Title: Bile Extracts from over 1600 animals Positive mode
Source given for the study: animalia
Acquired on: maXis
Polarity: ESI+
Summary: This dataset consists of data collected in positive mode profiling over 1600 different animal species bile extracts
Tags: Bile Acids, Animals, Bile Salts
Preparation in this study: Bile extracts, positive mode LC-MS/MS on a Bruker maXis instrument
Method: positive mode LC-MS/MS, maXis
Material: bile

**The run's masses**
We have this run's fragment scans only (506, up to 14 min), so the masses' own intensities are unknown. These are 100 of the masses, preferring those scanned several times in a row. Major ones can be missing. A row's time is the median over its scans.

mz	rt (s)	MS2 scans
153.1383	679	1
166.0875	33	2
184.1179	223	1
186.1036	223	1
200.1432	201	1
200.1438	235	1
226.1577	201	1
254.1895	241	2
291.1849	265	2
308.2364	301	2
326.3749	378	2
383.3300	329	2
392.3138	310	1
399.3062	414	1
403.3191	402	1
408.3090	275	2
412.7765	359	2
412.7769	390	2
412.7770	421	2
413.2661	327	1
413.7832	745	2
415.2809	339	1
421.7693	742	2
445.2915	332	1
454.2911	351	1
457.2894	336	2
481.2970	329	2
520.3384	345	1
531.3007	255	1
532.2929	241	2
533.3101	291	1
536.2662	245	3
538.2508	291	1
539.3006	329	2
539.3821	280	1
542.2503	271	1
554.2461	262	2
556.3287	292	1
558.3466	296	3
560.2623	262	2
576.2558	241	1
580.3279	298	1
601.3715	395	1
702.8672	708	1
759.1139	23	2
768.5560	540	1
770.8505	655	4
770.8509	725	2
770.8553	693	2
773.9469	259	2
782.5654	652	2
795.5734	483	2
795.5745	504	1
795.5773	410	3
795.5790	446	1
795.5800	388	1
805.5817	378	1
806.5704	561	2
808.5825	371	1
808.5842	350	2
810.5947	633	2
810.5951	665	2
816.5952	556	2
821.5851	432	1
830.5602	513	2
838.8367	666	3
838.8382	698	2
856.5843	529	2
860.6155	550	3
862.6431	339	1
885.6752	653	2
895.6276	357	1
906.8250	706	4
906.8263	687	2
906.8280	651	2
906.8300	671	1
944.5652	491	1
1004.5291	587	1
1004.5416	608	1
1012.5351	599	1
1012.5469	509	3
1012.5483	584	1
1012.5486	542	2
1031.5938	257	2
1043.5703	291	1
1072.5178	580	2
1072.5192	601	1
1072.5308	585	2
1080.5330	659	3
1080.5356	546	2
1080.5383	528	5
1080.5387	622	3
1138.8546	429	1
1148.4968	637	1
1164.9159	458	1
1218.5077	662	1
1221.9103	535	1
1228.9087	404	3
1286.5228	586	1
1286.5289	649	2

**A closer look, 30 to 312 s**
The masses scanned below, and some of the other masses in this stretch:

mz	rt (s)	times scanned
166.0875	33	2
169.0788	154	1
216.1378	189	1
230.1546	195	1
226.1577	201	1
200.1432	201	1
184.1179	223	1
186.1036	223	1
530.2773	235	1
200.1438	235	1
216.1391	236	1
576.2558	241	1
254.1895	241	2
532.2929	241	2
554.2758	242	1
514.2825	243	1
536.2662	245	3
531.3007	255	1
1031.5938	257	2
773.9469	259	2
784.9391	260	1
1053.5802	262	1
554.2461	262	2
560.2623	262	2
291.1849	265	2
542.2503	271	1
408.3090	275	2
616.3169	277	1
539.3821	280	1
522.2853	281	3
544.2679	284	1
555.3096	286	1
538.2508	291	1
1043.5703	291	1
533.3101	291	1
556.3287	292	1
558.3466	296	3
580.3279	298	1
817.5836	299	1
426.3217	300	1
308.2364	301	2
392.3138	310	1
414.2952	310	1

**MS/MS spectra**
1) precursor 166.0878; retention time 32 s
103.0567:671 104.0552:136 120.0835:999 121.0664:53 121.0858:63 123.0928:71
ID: Mass differences fit CH2O2 to 120.0835. No formula scored well. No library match.

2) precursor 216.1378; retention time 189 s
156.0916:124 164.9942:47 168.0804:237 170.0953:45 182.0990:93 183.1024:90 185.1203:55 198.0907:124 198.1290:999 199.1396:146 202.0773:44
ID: Ion formula probably C14H18NO+.
Assigned peaks: 198.1290 C14H16N+ (loss of H2O) | 170.0953 C12H12N+ (loss of C2H6O) | 168.0804 C12H10N+

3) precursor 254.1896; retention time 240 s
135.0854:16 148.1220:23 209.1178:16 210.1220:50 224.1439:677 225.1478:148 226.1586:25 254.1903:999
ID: Candidate ion formulas, none certain: C18H24N+, score 0.79. If right, neutral C18H23N, [M+H]+. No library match.

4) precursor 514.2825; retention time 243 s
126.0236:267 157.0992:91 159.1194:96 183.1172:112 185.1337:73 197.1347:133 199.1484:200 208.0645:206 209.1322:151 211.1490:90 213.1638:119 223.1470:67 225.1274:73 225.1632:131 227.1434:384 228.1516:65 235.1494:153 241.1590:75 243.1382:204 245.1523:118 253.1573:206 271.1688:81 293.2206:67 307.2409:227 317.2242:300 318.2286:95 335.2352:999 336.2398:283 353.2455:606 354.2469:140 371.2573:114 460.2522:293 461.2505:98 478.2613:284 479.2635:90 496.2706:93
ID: [M+H]+ of C26H43NO7S; best candidate, uncertain: 7-oxo-taurodeoxycholate, CC(CCC(=O)NCCS(=O)(=O)O)C1CCC2C3C(=O)CC4CC(O)CCC4(C)C3CC(O)C12C. Class: Steroids and steroid derivatives.
Chance of each structure for C26H43NO7S [M+H]+: 7-oxo-taurodeoxycholate, CC(CCC(=O)NCCS(=O)(=O)O)C1CCC2C3C(=O)CC4CC(O)CCC4(C)C3CC(O)C12C (0.70) | not listed (0.30)
Assigned peaks: 496.2706 C26H42NO6S+ (loss of H2O) | 478.2613 C26H40NO5S+ (loss of 2 H2O) | 460.2522 C26H38NO4S+ (loss of 3 H2O) | 371.2573 C24H35O3+ | 353.2455 C24H33O2+ | 335.2352 C24H31O+ | 317.2242 C24H29+ | 307.2409 C23H31+ | 271.1688 C18H23O2+ | 253.1573 C18H21O+ | 245.1523 C16H21O2+ | 243.1382 C16H19O2+ | 241.1590 C17H21O+ | 227.1434 C16H19O+ | 225.1632 C17H21+ | 225.1274 C16H17O+ | 223.1470 C17H19+ | 213.1638 C16H21+ | 211.1490 C16H19+ | 209.1322 C16H17+ | 208.0645 C7H14NO4S+ | 199.1484 C15H19+ | 197.1347 C12H21S+ | 185.1337 C14H17+ | 183.1172 C14H15+ | 159.1194 C9H19S+

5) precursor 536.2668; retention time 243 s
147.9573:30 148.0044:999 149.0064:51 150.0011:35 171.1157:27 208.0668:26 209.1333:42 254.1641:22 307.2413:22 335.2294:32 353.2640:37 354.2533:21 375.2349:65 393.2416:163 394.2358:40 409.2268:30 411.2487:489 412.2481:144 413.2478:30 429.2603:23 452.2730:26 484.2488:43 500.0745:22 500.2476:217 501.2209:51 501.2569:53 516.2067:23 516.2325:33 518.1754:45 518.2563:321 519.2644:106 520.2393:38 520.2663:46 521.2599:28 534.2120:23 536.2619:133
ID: Elutes with scan 4, and the two masses fit one molecule, C26H43NO7S, as [M+H]+ there and [M+Na]+ here. Going by this scan only: Tentatively CC(CCC(=O)NCCS(=O)(=O)O)C1CCC2C3C(O)CC4CC(O)CCC4(C)C3CC(=O)C12C or a related isomer (C26H43NO7S, [M+Na]+). Class: Steroids and steroid derivatives.
Assigned peaks: 536.2619 C26H43NNaO7S+ precursor | 518.2563 C26H41NNaO6S+ (loss of H2O) | 411.2487 C24H36NaO4+ | 148.0044 C2H7NNaO3S+

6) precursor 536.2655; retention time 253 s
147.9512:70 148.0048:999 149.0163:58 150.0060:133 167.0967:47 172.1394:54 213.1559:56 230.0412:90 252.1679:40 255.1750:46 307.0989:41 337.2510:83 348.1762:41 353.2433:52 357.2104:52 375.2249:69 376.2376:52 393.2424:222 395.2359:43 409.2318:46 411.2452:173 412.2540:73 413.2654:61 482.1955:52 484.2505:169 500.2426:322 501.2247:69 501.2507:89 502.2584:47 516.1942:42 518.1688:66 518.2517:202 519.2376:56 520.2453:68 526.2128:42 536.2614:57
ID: Elutes with scan 4, and together they fit one molecule, C26H43NO7S, as [M+H]+ there and [M+Na]+ here. That would make the ion C26H43NNaO7S+.
Chance of each structure for C26H43NO7S [M+Na]+: CC(CCC(=O)NCCS(=O)(=O)O)C1CCC2C3C(O)CC4CC(O)CCC4(C)C3CC(=O)C12C (0.12) | not listed (0.88)
Assigned peaks: 536.2614 C26H43NNaO7S+ precursor | 519.2376 C26H40NaO7S+ (loss of NH3) | 518.2517 C26H41NNaO6S+ (loss of H2O) | 412.2540 C22H38NO4S+ | 395.2359 C24H36NaOS+ | 357.2104 C19H33O4S+ | 353.2433 C22H34NaO2+ | 230.0412 C10H9NNaO4+

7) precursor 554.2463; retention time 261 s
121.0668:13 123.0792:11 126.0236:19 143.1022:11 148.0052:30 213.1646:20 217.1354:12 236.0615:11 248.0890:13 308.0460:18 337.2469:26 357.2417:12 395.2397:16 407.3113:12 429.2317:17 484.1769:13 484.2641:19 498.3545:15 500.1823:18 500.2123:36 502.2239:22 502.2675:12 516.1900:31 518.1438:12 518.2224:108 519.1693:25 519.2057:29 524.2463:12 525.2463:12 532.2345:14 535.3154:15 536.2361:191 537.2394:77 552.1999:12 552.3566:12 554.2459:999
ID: Ion formula probably C29H36N3O8+. This scan alone may not settle the call.

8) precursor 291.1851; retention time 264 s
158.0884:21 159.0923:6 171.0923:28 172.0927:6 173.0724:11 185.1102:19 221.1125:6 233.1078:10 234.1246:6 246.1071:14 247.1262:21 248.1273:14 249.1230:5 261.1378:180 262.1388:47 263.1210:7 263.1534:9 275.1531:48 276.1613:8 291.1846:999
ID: Ion formula probably C20H23N2+.
Assigned peaks: 291.1846 C20H23N2+ precursor | 275.1531 C19H19N2+ (loss of CH4) | 263.1534 C18H19N2+ (loss of C2H4) | 261.1378 C18H17N2+ (loss of C2H6) | 233.1078 C16H13N2+ (loss of C4H10) | 171.0923 C11H11N2+

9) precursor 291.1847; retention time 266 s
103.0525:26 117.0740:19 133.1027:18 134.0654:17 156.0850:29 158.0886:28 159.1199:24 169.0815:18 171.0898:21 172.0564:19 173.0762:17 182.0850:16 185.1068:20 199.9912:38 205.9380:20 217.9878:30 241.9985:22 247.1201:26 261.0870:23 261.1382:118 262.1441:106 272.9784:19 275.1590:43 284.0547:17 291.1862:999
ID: Ion formula probably C20H23N2+.

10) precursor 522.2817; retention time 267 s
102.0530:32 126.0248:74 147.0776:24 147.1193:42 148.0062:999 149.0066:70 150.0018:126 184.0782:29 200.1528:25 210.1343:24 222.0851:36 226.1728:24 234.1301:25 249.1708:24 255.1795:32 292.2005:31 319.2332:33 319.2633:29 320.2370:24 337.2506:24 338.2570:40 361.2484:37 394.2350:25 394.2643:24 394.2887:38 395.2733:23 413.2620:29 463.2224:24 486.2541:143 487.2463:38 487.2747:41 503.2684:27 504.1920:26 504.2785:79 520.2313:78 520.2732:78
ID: Likely formula C26H45NO6S ([M+Na]+, ion C26H45NNaO6S+). Class: Steroids and steroid derivatives. This scan alone may not settle the call.
Chance of each structure for C26H45NO6S [M+Na]+: Taurodeoxycholic acid, CC(CCC(=O)NCCS(=O)(=O)O)C1CCC2C3CCC4CC(O)CCC4(C)C3CC(O)C12C (0.10) | CC(CCC(=O)NCCS(=O)(=O)O)C1CCC2C1C(C)CC1C2C(O)CC2CC(O)CCC21C (0.03) | not listed (0.87)
Assigned peaks: 504.2785 C26H43NNaO5S+ (loss of H2O) | 148.0062 C4H6NO3S+ | 147.1193 C8H19S+

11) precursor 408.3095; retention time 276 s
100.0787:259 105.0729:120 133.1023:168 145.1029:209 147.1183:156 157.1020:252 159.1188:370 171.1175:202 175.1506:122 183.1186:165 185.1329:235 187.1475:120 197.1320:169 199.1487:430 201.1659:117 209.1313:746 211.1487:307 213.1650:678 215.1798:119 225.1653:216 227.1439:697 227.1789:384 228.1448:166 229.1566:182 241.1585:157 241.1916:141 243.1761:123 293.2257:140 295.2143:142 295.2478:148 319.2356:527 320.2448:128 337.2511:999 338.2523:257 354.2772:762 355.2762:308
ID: Likely formula C24H41NO4 ([M+H]+, ion C24H42NO4+). Class: Steroids and steroid derivatives.
Chance of each structure for C24H41NO4 [M+H]+: CC(CCC(N)=O)C1CCC2C3C(O)CC4CC(O)CCC4(C)C3CC(O)C12C (0.45) | CC(CCC(=O)O)C1CCC2C3C(O)CC4CC(N)CCC4(C)C3CC(O)C12C (0.05) | not listed (0.50)
Assigned peaks: 354.2772 C24H36NO+ (loss of 3 H2O) | 337.2511 C24H33O+ | 293.2257 C22H29+ | 215.1798 C16H23+ | 213.1650 C16H21+ | 211.1487 C16H19+ | 209.1313 C16H17+ | 199.1487 C15H19+ | 197.1320 C15H17+ | 187.1475 C14H19+ | 185.1329 C14H17+ | 171.1175 C13H15+ | 157.1020 C12H13+ | 133.1023 C10H13+

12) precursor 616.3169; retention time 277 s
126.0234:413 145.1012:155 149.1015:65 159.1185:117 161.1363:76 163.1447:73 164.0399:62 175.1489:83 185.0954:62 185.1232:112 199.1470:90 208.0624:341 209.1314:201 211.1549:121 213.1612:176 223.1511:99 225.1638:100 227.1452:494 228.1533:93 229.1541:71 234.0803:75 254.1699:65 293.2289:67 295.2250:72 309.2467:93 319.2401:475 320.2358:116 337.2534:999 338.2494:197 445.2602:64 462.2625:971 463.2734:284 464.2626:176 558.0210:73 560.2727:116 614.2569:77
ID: Likely formula C30H49NO10S ([M+H]+, ion C30H50NO10S+). Class: Steroids and steroid derivatives.
Chance of each structure for C30H49NO10S [M+H]+: CC(CCC(=O)NCCS(=O)(=O)O)C1CCC2C3C(O)CC4CC(OC(=O)CCC(=O)O)CCC4(C)C3CC(O)C12C (in silico) (0.16) | not listed (0.84)
Assigned peaks: 463.2734 C23H43O7S+ | 320.2358 C23H30N+ | 319.2401 C24H31+ | 295.2250 C18H31O3+ | 293.2289 C19H33S+ | 234.0803 C9H16NO4S+ | 227.1452 C13H23OS+ | 225.1638 C17H21+ | 223.1511 C14H23S+ | 209.1314 C16H17+ | 208.0624 C7H14NO4S+ | 199.1470 C15H19+ | 185.0954 C13H13O+ | 175.1489 C13H19+ | 161.1363 C9H21S+ | 145.1012 C11H13+

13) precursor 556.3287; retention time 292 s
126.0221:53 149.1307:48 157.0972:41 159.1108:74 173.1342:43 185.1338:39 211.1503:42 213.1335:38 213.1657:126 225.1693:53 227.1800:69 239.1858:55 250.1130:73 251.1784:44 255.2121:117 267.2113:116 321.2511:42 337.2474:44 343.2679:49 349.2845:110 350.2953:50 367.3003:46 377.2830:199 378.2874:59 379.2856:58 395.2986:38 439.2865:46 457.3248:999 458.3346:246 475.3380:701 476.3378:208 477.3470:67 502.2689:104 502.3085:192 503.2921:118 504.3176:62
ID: Ion formula probably C29H50NO7S+. Class: Steroids and steroid derivatives.
Assigned peaks: 475.3380 C29H47O5+ (loss of H3NO2S) | 377.2830 C27H37O+ | 343.2679 C20H39O2S+ | 251.1784 C19H23+ | 227.1800 C17H23+ | 213.1657 C13H25S+ | 211.1503 C13H23S+ | 173.1342 C10H21S+ | 126.0221 C2H8NO3S+

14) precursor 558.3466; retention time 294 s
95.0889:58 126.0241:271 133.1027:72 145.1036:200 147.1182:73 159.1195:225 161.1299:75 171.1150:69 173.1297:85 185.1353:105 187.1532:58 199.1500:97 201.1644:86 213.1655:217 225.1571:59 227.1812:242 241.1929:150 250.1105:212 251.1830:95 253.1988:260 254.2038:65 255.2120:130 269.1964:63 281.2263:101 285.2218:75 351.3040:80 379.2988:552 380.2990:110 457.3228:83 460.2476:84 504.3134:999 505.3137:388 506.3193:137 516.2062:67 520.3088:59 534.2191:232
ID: Tentatively CC(CCCC(C)C1CCC2C3C(O)CC4CC(O)CCC4(C)C3CC(O)C12C)C(=O)NCCS(=O)(=O)O or a related isomer (C29H51NO7S, [M+H]+). Class: Steroids and steroid derivatives.
Chance of each structure for C29H51NO7S [M+H]+: CC(CCCC(C)C1CCC2C3C(O)CC4CC(O)CCC4(C)C3CC(O)C12C)C(=O)NCCS(=O)(=O)O (0.39) | not listed (0.61)
Assigned peaks: 504.3134 C29H46NO4S+ (loss of 3 H2O) | 379.2988 C27H39O+ | 351.3040 C26H39+ | 281.2263 C21H29+ | 253.1988 C16H29S+ | 250.1105 C10H20NO4S+ | 241.1929 C18H25+ | 227.1812 C14H27S+ | 213.1655 C13H25S+ | 201.1644 C15H21+ | 199.1500 C12H23S+ | 185.1353 C11H21S+ | 159.1195 C9H19S+ | 145.1036 C8H17S+

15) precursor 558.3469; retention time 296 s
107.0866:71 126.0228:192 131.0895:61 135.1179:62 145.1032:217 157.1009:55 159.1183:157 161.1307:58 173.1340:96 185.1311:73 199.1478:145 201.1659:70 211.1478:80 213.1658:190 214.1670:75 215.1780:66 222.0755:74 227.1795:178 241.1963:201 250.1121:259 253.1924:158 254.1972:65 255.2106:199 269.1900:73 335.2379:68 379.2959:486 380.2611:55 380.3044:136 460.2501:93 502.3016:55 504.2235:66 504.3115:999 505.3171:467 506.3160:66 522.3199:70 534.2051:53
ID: Tentatively CC(CCCC(C)C1CCC2C3C(O)CC4CC(O)CCC4(C)C3CC(O)C12C)C(=O)NCCS(=O)(=O)O or a related isomer (C29H51NO7S, [M+H]+). Class: Steroids and steroid derivatives.
Chance of each structure for C29H51NO7S [M+H]+: CC(CCCC(C)C1CCC2C3C(O)CC4CC(O)CCC4(C)C3CC(O)C12C)C(=O)NCCS(=O)(=O)O (0.27) | CC(CCCC(C)C1C(O)CC2C3C(O)CC4CC(O)CCC4(C)C3CCC21C)C(=O)NCCS(=O)(=O)O (in silico) (0.06) | CC(CCCC(C)C1CCC2C3C(O)CC4CC(O)CC(O)C4(C)C3CCC12C)C(=O)NCCS(=O)(=O)O (0.05) | not listed (0.62)
Assigned peaks: 522.3199 C29H48NO5S+ (loss of 2 H2O) | 504.3115 C29H46NO4S+ (loss of 3 H2O) | 460.2501 C26H38NO4S+ | 379.2959 C27H39O+ | 335.2379 C21H35OS+ | 269.1900 C19H25O+ | 255.2106 C19H27+ | 253.1924 C19H25+ | 250.1121 C10H20NO4S+ | 227.1795 C17H23+ | 222.0755 C11H12NO4+ | 215.1780 C16H23+ | 213.1658 C13H25S+ | 211.1478 C16H19+ | 201.1659 C12H25S+ | 199.1478 C15H19+ | 185.1311 C14H17+ | 157.1009 C12H13+ | 145.1032 C8H17S+ | 135.1179 C10H15+ | 131.0895 C7H15S+ | 126.0228 C2H8NO3S+ | 107.0866 C8H11+

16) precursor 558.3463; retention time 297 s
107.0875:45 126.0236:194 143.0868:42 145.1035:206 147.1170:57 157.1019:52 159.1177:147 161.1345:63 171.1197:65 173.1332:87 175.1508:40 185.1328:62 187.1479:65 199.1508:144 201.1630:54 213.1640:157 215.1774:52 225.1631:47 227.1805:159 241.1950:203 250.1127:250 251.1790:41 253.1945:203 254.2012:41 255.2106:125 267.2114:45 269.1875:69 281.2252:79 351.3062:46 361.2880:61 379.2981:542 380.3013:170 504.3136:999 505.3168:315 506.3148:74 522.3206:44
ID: Tentatively CC(CCCC(C)C1CCC2C3C(O)CC4CC(O)CCC4(C)C3CC(O)C12C)C(=O)NCCS(=O)(=O)O or a related isomer (C29H51NO7S, [M+H]+). Class: Steroids and steroid derivatives.
Chance of each structure for C29H51NO7S [M+H]+: CC(CCCC(C)C1CCC2C3C(O)CC4CC(O)CCC4(C)C3CC(O)C12C)C(=O)NCCS(=O)(=O)O (0.27) | CC(CCCC(C)C1C(O)CC2C3C(O)CC4CC(O)CCC4(C)C3CCC21C)C(=O)NCCS(=O)(=O)O (in silico) (0.06) | CC(CCCC(C)C1CCC2C3C(O)CC4CC(O)CC(O)C4(C)C3CCC12C)C(=O)NCCS(=O)(=O)O (0.05) | not listed (0.62)
Assigned peaks: 522.3206 C29H48NO5S+ (loss of 2 H2O) | 506.3148 C25H48NO7S+ (loss of C4H4) | 504.3136 C29H46NO4S+ (loss of 3 H2O) | 379.2981 C27H39O+ | 361.2880 C27H37+ | 281.2252 C21H29+ | 269.1875 C19H25O+ | 255.2106 C19H27+ | 253.1945 C19H25+ | 251.1790 C19H23+ | 241.1950 C18H25+ | 225.1631 C17H21+ | 215.1774 C16H23+ | 213.1640 C16H21+ | 201.1630 C15H21+ | 199.1508 C12H23S+ | 187.1479 C14H19+ | 185.1328 C14H17+ | 175.1508 C10H23S+ | 173.1332 C13H17+ | 171.1197 C10H19S+ | 161.1345 C9H21S+ | 159.1177 C12H15+ | 157.1019 C12H13+ | 147.1170 C11H15+ | 145.1035 C8H17S+

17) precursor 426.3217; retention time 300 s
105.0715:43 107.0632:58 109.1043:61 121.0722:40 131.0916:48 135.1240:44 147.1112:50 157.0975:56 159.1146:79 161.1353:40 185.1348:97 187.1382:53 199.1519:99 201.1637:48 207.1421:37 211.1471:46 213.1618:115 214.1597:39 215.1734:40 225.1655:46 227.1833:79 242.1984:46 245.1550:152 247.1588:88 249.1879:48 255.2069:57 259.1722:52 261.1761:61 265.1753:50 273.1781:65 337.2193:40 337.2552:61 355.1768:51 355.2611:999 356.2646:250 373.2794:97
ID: Likely formula C24H40O5 ([M+NH4]+, ion C24H44NO5+). Class: Steroids and steroid derivatives.
Chance of each structure for C24H40O5 [M+NH4]+: Muricholic acid, CC(CCC(=O)O)C1CCC2C3C(O)C(O)C4CC(O)CCC4(C)C3CCC12C (0.28) | cholic acid, CC(CCC(=O)O)C1CCC2C3C(O)CC4CC(O)CCC4(C)C3CC(O)C12C (0.10) | CC(CCC(=O)O)C1CC(O)C2C3CCC4CC(O)CCC4(C)C3C(O)CC12C (0.03) | 1beta,3alpha,7alpha-Trihydroxy-5beta-cholan-24-oic Acid, CC(CCC(=O)O)C1CCC2C3C(O)CC4CC(O)CC(O)C4(C)C3CCC12C (0.03) | not listed (0.56)
Assigned peaks: 355.2611 C24H35O2+ | 213.1618 C16H21+ | 211.1471 C16H19+ | 201.1637 C15H21+

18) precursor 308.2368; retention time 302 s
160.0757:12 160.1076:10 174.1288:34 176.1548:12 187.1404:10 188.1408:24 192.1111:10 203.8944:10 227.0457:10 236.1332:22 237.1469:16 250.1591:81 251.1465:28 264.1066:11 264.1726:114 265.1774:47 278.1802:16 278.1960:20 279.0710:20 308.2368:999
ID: Ion formula probably C22H30N+.
Assigned peaks: 308.2368 C22H30N+ precursor | 264.1726 C19H22N+ (loss of C3H8) | 250.1591 C18H20N+ (loss of C4H10) | 174.1288 C12H16N+

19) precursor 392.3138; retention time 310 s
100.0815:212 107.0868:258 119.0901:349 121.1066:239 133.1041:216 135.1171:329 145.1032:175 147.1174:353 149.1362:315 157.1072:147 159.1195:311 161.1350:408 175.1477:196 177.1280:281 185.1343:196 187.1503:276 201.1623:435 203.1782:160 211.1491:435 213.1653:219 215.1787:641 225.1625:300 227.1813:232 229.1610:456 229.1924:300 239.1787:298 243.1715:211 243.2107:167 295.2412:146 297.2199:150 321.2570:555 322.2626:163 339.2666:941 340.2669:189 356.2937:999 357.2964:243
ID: Tentatively CC(CCC(N)=O)C1CCC2C3CCC4CC(O)CCC4(C)C3CC(O)C12C or a related isomer (C24H41NO3, [M+H]+). Class: Steroids and steroid derivatives.
Chance of each structure for C24H41NO3 [M+H]+: CC(CCC(N)=O)C1CCC2C3CCC4CC(O)CCC4(C)C3CC(O)C12C (0.38) | CC(CCC(N)=O)C1CCC2C3C(O)CC4CC(O)CCC4(C)C3CCC12C (0.11) | not listed (0.51)
Assigned peaks: 356.2937 C24H38NO+ (loss of 2 H2O) | 339.2666 C24H35O+ (loss of 2 H2O + NH3) | 321.2570 C24H33+ | 297.2199 C21H29O+ | 295.2412 C22H31+ | 243.2107 C18H27+ | 215.1787 C16H23+ | 213.1653 C16H21+ | 211.1491 C16H19+ | 203.1782 C15H23+ | 201.1623 C15H21+ | 177.1280 C12H17O+ | 175.1477 C13H19+ | 147.1174 C11H15+ | 135.1171 C10H15+

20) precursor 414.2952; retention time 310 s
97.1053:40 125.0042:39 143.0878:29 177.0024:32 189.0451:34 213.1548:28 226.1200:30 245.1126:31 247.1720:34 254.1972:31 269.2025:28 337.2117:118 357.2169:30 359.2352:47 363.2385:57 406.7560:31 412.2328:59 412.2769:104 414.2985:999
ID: Comes out with scan 19, and together they fit one molecule, C24H41NO3, as [M+H]+ there and [M+Na]+ here. That would make the ion C24H41NNaO3+.

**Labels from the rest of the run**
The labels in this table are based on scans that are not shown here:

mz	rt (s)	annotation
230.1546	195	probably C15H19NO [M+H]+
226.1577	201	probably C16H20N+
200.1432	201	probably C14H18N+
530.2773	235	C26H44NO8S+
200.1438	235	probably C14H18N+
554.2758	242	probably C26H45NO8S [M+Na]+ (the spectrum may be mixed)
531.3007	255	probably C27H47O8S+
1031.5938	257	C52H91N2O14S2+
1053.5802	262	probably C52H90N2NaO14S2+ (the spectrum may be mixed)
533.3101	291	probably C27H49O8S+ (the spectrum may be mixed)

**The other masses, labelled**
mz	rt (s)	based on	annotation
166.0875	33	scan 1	unassigned
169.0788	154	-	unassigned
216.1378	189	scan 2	tentatively C14H18NO+
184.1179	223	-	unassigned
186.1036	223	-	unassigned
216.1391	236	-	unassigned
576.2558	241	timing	probably [M+2Na-H]+ of the molecule that gives 554.2758 (C26H45NO8S)
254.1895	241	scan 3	unassigned
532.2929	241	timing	probably [M+H]+ of the molecule that gives 554.2758 (C26H45NO8S)
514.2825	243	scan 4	tentatively 7-oxo-taurodeoxycholate, C26H43NO7S [M+H]+
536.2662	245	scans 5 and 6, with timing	tentatively CC(CCC(=O)NCCS(=O)(=O)O)C1CCC2C3C(O)CC4CC(O)CCC4(C)C3CC(=O)C12C or an isomer, C26H43NO7S [M+Na]+, though it may just be [M+Na]+ of the molecule that gives 514.2825 (tentatively 7-oxo-taurodeoxycholate)
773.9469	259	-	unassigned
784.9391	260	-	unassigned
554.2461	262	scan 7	tentatively C29H36N3O8+
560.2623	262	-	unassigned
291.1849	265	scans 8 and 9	tentatively C20H23N2+
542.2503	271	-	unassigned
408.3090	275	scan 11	probably C24H41NO4 [M+H]+
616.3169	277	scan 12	probably C30H49NO10S [M+H]+
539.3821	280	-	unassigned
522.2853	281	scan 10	probably C26H45NO6S [M+Na]+
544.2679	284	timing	probably [M+2Na-H]+ of the molecule that gives 522.2853 (C26H45NO6S)
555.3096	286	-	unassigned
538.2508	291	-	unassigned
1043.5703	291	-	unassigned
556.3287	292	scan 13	tentatively C29H50NO7S+
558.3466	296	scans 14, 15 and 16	tentatively CC(CCCC(C)C1CCC2C3C(O)CC4CC(O)CCC4(C)C3CC(O)C12C)C(=O)NCCS(=O)(=O)O or an isomer, C29H51NO7S [M+H]+
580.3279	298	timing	probably [M+Na]+ of the molecule that gives 558.3466 (C29H51NO7S)
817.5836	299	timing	probably [2M+H]+ of the molecule that gives 426.3217 (C24H40O5)
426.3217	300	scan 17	probably C24H40O5 [M+NH4]+
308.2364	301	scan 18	tentatively C22H30N+
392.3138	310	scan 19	tentatively CC(CCC(N)=O)C1CCC2C3CCC4CC(O)CCC4(C)C3CC(O)C12C or an isomer, C24H41NO3 [M+H]+
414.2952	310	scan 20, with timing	probably [M+Na]+ of the molecule that gives 392.3138 (C24H41NO3)

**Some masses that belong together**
- At 242 s, 3 masses probably come from one molecule, C26H45NO8S: 554.2758 [M+Na]+, 532.2929 [M+H]+ and 576.2558 [M+2Na-H]+.
- At 281 s, 2 masses probably come from one molecule, C26H45NO6S: 522.2853 [M+Na]+ and 544.2679 [M+2Na-H]+.
- At 296 s, 2 masses probably come from one molecule, tentatively CC(CCCC(C)C1CCC2C3C(O)CC4CC(O)CCC4(C)C3CC(O)C12C)C(=O)NCCS(=O)(=O)O or an isomer (C29H51NO7S): 558.3466 [M+H]+ and 580.3279 [M+Na]+.
- At 300 s, 2 masses probably come from one molecule, C24H40O5: 426.3217 [M+NH4]+ and 817.5836 [2M+H]+.
- At 310 s, 2 masses probably come from one molecule, tentatively CC(CCC(N)=O)C1CCC2C3CCC4CC(O)CCC4(C)C3CC(O)C12C or an isomer (C24H41NO3): 392.3138 [M+H]+ and 414.2952 [M+Na]+.